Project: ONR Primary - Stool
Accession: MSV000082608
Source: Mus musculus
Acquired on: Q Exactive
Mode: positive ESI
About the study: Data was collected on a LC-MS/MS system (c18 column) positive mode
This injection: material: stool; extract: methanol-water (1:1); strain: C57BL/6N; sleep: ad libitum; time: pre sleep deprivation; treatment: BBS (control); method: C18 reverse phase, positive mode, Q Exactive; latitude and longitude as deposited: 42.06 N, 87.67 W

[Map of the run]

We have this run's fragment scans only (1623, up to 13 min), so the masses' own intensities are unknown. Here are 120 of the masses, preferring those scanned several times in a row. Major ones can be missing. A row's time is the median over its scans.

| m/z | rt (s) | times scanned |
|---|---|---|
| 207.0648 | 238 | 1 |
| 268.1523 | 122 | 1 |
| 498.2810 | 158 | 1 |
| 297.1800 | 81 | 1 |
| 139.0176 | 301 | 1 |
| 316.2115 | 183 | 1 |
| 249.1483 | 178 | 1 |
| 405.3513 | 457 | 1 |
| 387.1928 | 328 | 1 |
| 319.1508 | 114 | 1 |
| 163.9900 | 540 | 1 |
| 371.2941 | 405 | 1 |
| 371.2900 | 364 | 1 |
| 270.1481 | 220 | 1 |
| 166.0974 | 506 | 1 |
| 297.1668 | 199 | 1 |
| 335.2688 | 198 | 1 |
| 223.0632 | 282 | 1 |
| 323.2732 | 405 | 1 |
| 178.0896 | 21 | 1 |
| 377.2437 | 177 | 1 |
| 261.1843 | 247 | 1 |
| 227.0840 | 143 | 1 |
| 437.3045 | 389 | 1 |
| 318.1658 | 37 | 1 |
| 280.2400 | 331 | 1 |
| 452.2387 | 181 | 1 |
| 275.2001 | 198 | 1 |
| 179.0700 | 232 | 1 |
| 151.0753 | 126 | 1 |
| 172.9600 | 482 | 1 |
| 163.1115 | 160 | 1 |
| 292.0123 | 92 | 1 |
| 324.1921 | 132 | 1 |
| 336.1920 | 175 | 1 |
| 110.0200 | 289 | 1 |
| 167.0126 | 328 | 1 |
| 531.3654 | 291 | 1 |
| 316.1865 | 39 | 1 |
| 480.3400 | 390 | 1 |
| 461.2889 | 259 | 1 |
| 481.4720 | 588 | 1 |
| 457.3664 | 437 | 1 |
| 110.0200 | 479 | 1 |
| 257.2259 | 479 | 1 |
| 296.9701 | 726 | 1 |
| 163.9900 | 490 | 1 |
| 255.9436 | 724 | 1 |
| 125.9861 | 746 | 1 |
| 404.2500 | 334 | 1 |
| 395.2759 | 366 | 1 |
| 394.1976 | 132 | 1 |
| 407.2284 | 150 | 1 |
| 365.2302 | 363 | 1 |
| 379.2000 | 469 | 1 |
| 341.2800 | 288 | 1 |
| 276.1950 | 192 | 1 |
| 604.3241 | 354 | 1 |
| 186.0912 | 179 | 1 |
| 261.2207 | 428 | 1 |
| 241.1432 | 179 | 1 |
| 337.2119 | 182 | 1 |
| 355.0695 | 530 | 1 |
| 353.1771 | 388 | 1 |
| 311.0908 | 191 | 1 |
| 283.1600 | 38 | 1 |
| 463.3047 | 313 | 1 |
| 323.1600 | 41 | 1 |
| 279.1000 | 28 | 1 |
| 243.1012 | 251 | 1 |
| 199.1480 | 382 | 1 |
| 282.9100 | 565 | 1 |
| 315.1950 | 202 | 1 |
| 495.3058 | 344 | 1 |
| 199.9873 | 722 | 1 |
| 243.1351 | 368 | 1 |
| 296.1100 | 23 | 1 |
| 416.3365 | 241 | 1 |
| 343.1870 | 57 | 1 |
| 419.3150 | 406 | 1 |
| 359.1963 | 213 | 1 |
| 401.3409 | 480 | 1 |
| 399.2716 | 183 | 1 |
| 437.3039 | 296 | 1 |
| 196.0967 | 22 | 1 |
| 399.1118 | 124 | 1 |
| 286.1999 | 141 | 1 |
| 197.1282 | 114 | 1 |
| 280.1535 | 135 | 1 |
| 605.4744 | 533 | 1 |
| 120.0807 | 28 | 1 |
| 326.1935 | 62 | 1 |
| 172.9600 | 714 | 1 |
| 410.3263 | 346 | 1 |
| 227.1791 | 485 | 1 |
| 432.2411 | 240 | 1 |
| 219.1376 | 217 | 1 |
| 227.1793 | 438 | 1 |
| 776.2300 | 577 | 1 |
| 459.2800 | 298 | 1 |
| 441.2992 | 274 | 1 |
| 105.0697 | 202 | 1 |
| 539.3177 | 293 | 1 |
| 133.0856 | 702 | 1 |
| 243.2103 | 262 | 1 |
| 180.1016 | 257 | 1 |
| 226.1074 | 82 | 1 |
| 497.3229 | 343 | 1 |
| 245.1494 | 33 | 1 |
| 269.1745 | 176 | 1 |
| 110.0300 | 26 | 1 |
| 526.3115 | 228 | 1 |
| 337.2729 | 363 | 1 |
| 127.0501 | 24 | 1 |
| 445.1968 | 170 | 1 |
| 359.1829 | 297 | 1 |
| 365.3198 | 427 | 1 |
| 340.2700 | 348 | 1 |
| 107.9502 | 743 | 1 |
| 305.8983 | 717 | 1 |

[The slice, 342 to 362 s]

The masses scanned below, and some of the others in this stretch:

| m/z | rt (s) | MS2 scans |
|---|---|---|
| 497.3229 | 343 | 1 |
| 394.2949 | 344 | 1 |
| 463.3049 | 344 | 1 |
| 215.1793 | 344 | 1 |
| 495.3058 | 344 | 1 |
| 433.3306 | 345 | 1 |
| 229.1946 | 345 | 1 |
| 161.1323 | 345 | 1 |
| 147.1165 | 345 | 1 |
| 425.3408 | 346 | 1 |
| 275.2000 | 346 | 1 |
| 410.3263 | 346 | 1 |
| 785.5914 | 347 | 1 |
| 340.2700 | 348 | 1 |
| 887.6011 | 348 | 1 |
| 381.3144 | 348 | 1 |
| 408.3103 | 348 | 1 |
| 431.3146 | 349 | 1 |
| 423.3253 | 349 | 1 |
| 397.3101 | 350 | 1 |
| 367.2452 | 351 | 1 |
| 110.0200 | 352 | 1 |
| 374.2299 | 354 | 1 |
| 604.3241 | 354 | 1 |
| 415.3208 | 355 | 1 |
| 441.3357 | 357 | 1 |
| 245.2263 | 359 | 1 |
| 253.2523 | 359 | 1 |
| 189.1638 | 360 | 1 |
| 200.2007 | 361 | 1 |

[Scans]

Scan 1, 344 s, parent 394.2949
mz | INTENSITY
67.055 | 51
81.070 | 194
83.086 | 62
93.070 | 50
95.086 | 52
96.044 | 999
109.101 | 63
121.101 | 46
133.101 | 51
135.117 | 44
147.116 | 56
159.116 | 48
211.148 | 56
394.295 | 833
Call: Best ion formula, uncertain: C23H40NO4+.
Peak assignments:
  67.055 C5H7+
  81.070 C6H9+
  83.086 C6H11+
  93.070 C7H9+
  95.086 C7H11+
  96.044 C5H6NO+
  109.101 C8H13+
  121.101 C9H13+
  133.101 C10H13+
  135.117 C10H15+
  159.116 C12H15+
  211.148 C16H19+
  394.295 C23H40NO4+ precursor

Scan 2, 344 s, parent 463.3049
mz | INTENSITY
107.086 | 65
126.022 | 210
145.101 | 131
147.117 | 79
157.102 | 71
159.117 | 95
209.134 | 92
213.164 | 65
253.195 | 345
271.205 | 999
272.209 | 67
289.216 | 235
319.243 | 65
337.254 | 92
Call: Ion C27H43O6+, likely [M+H]+ of C27H42O6; structure open.
Peak assignments:
  107.086 C8H11+
  145.101 C11H13+
  147.117 C11H15+
  157.102 C12H13+
  159.117 C12H15+
  213.164 C16H21+
  253.195 C19H25+
  271.205 C19H27O+
  289.216 C19H29O2+

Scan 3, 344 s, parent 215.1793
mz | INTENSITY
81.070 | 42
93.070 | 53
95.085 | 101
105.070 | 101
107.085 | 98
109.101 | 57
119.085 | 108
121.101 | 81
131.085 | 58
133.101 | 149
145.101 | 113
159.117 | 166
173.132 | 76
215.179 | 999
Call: Ion formula C16H23+; adduct and structure open.
Peak assignments:
  81.070 C6H9+
  93.070 C7H9+
  95.085 C7H11+
  105.070 C8H9+
  107.085 C8H11+
  109.101 C8H13+
  119.085 C9H11+ loss of C7H12
  121.101 C9H13+ loss of C7H10
  131.085 C10H11+ loss of C6H12
  133.101 C10H13+ loss of C6H10
  145.101 C11H13+ loss of C5H10
  159.117 C12H15+ loss of C4H8
  173.132 C13H17+ loss of C3H6
  215.179 C16H23+ precursor

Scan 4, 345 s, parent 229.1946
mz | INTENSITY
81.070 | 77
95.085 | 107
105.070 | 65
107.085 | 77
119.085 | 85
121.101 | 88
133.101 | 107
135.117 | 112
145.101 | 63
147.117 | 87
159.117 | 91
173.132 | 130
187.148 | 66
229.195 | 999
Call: Ion formula C17H25+; adduct and structure open.
Peak assignments:
  81.070 C6H9+
  95.085 C7H11+
  105.070 C8H9+
  107.085 C8H11+
  119.085 C9H11+
  121.101 C9H13+
  133.101 C10H13+ loss of C7H12
  135.117 C10H15+ loss of C7H10
  145.101 C11H13+ loss of C6H12
  147.117 C11H15+ loss of C6H10
  159.117 C12H15+ loss of C5H10
  173.132 C13H17+ loss of C4H8
  187.148 C14H19+ loss of C3H6
  229.195 C17H25+ precursor

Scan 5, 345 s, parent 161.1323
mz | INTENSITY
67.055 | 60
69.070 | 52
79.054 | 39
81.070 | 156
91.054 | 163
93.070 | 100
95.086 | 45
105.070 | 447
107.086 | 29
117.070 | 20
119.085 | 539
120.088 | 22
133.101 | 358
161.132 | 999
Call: Ion formula C12H17+; adduct and structure open. Possibly formed in the source.
Peak assignments:
  67.055 C5H7+ loss of C7H10
  69.070 C5H9+ loss of C7H8
  79.054 C6H7+ loss of C6H10
  81.070 C6H9+ loss of C6H8
  91.054 C7H7+ loss of C5H10
  93.070 C7H9+ loss of C5H8
  95.086 C7H11+ loss of C5H6
  105.070 C8H9+ loss of C4H8
  107.086 C8H11+ loss of C4H6
  119.085 C9H11+ loss of C3H6
  133.101 C10H13+ loss of C2H4
  161.132 C12H17+ precursor

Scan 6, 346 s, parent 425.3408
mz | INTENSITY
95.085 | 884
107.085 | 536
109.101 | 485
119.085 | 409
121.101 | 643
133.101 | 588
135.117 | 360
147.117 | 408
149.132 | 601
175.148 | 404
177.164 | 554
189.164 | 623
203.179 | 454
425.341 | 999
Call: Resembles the [M+H]+ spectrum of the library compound (CC(=CCCC(C)C1CCC2(C)C3=CCC4C(C)(C)C(=O)CCC4(C)C3CCC12C)C(=O)O, m/z 455.3520); the precursor differs by -CH2O. (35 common, 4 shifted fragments) Likely C29H44O2, observed as [M+H]+.
Peak assignments:
  95.085 C7H11+
  107.085 C8H11+
  109.101 C8H13+
  119.085 C9H11+
  121.101 C9H13+
  133.101 C10H13+
  135.117 C10H15+
  147.117 C11H15+
  149.132 C11H17+
  175.148 C13H19+
  177.164 C13H21+
  189.164 C14H21+
  203.179 C15H23+
  425.341 C29H45O2+ precursor

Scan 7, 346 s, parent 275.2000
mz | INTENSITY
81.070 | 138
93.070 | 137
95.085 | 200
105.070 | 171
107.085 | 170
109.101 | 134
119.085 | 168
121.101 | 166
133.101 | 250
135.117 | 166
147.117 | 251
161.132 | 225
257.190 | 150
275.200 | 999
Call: Ion formula C18H27O2+; adduct and structure open. Class: Fatty Acyls.
Peak assignments:
  81.070 C6H9+
  93.070 C7H9+
  95.085 C7H11+
  105.070 C8H9+
  107.085 C8H11+
  109.101 C8H13+
  119.085 C9H11+
  121.101 C9H13+
  133.101 C10H13+
  135.117 C10H15+
  147.117 C11H15+
  161.132 C12H17+
  257.190 C18H25O+ loss of H2O
  275.200 C18H27O2+ precursor

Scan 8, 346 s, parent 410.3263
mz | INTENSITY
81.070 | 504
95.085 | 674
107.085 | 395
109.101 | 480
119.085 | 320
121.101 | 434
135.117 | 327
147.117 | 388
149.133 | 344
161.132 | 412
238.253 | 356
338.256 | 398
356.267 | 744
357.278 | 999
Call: Ion formula C24H44NO4+; adduct and structure open. Class: Steroids and steroid derivatives.
Peak assignments:
  81.070 C6H9+
  95.085 C7H11+
  107.085 C8H11+
  109.101 C8H13+
  119.085 C9H11+
  121.101 C9H13+
  135.117 C10H15+
  147.117 C11H15+
  149.133 C11H17+
  161.132 C12H17+
  238.253 C16H32N+
  357.278 C24H37O2+ loss of 2 H2O + NH3

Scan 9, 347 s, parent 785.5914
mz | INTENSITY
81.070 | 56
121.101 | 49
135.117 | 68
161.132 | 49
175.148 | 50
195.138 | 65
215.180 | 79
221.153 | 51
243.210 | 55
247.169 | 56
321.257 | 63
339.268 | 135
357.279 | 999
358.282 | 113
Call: Ion formula C48H81O8+; adduct and structure open. Class: Steroids and steroid derivatives.
Peak assignments:
  81.070 C6H9+
  121.101 C9H13+
  135.117 C10H15+
  161.132 C12H17+
  175.148 C13H19+
  195.138 C12H19O2+
  215.180 C16H23+
  221.153 C14H21O2+
  243.210 C18H27+
  247.169 C16H23O2+
  321.257 C24H33+
  339.268 C24H35O+
  357.279 C24H37O2+

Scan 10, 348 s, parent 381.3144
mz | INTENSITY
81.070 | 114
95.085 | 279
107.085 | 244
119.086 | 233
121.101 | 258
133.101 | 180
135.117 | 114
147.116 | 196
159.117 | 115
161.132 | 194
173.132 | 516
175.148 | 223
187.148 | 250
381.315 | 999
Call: Ion formula C27H41O+; adduct and structure open.
Peak assignments:
  81.070 C6H9+
  95.085 C7H11+
  107.085 C8H11+
  119.086 C9H11+
  121.101 C9H13+
  133.101 C10H13+
  135.117 C10H15+
  147.116 C11H15+
  159.117 C12H15+
  161.132 C12H17+
  173.132 C13H17+
  175.148 C13H19+
  187.148 C14H19+
  381.315 C27H41O+ precursor

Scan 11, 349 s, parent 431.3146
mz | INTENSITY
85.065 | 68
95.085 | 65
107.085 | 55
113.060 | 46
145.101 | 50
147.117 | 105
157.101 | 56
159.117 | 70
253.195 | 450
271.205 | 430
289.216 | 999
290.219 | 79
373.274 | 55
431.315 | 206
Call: Ion C27H43O4+, likely [M+H]+ of C27H42O4; structure open.
Possible structures for C27H42O4 [M+H]+ (probability):
  1beta-Hydroxycrabbogenin, C=C1CCC2(OC1)OC1CC3C4CCC5CC(O)CC(O)C5(C)C4CCC3(C)C1C2C 13%
  other 87%
Peak assignments:
  85.065 C5H9O+
  95.085 C7H11+
  107.085 C8H11+
  113.060 C6H9O2+
  145.101 C11H13+
  147.117 C11H15+
  157.101 C12H13+
  159.117 C12H15+
  253.195 C19H25+
  271.205 C19H27O+
  289.216 C19H29O2+
  373.274 C24H37O3+ loss of C3H6O
  431.315 C27H43O4+ precursor

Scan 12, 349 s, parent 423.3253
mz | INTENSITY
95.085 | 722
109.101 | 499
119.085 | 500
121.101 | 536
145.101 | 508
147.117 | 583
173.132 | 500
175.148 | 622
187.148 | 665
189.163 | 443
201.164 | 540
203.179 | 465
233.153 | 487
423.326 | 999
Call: Ion formula C29H43O2+; adduct and structure open.
Peak assignments:
  95.085 C7H11+
  109.101 C8H13+
  119.085 C9H11+
  121.101 C9H13+
  145.101 C11H13+
  147.117 C11H15+
  173.132 C13H17+
  175.148 C13H19+
  187.148 C14H19+
  189.163 C14H21+
  201.164 C15H21+
  203.179 C15H23+
  233.153 C15H21O2+
  423.326 C29H43O2+ precursor

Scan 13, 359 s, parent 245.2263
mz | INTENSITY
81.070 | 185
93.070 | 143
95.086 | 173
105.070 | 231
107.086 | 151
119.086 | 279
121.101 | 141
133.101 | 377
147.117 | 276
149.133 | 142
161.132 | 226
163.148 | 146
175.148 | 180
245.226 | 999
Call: Ion formula C18H29+; adduct and structure open.
Peak assignments:
  81.070 C6H9+
  93.070 C7H9+
  95.086 C7H11+
  105.070 C8H9+
  107.086 C8H11+
  119.086 C9H11+
  121.101 C9H13+
  133.101 C10H13+
  147.117 C11H15+ loss of C7H14
  149.133 C11H17+ loss of C7H12
  161.132 C12H17+ loss of C6H12
  163.148 C12H19+ loss of C6H10
  175.148 C13H19+ loss of C5H10
  245.226 C18H29+ precursor

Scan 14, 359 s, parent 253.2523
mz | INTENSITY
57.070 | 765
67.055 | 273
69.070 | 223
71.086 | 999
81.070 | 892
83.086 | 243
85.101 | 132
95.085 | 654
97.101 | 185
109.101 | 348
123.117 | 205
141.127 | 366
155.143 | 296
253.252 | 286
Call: Ion formula C17H33O+; adduct and structure open. Class: Fatty Acyls.
Peak assignments:
  57.070 C4H9+
  67.055 C5H7+
  69.070 C5H9+
  71.086 C5H11+
  81.070 C6H9+
  83.086 C6H11+
  85.101 C6H13+
  95.085 C7H11+
  97.101 C7H13+
  109.101 C8H13+
  123.117 C9H15+
  141.127 C9H17O+
  155.143 C10H19O+ loss of C7H14
  253.252 C17H33O+ precursor

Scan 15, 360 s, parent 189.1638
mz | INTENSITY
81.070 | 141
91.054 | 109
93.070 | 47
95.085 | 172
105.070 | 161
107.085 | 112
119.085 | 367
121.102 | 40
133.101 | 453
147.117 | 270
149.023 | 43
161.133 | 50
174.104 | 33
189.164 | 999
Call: Ion formula C14H21+; adduct and structure open.
Peak assignments:
  81.070 C6H9+
  91.054 C7H7+ loss of C7H14
  93.070 C7H9+ loss of C7H12
  95.085 C7H11+ loss of C7H10
  105.070 C8H9+ loss of C6H12
  107.085 C8H11+ loss of C6H10
  119.085 C9H11+ loss of C5H10
  121.102 C9H13+ loss of C5H8
  133.101 C10H13+ loss of C4H8
  147.117 C11H15+ loss of C3H6
  161.133 C12H17+ loss of C2H4
  189.164 C14H21+ precursor

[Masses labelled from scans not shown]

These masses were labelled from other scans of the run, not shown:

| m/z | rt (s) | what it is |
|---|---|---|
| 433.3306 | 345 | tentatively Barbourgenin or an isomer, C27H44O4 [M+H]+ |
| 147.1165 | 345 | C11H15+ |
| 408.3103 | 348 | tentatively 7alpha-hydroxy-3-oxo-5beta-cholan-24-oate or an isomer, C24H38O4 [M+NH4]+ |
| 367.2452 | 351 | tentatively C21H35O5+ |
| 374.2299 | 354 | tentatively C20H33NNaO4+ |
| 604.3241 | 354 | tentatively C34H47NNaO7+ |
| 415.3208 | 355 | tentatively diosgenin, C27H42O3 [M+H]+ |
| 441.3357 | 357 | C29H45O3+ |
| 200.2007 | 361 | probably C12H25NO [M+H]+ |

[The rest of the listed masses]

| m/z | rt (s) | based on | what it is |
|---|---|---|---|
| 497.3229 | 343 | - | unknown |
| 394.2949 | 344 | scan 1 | tentatively C23H40NO4+ |
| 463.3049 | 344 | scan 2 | probably C27H42O6 [M+H]+ |
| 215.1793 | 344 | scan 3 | C16H23+ |
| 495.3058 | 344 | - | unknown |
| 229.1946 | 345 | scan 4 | C17H25+ |
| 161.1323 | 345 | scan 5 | C12H17+ |
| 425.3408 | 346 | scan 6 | probably C29H44O2 [M+H]+ |
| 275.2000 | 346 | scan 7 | C18H27O2+ |
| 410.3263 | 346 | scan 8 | C24H44NO4+ |
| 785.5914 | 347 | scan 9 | C48H81O8+ |
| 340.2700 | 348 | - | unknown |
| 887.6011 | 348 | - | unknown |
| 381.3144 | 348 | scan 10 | C27H41O+ |
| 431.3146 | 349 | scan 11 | probably C27H42O4 [M+H]+ |
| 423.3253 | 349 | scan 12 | C29H43O2+ |
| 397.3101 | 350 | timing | probably [M+H-2H2O]+ of the molecule that gives 433.3306 (tentatively Barbourgenin or an isomer) |
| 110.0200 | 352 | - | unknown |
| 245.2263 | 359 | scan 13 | C18H29+ |
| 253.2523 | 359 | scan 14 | C17H33O+ |
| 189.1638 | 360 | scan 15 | C14H21+ |

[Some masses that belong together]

- At 345 s, 2 masses probably come from one molecule, tentatively Barbourgenin or an isomer (C27H44O4): 433.3306 [M+H]+ and 397.3101 [M+H-2H2O]+.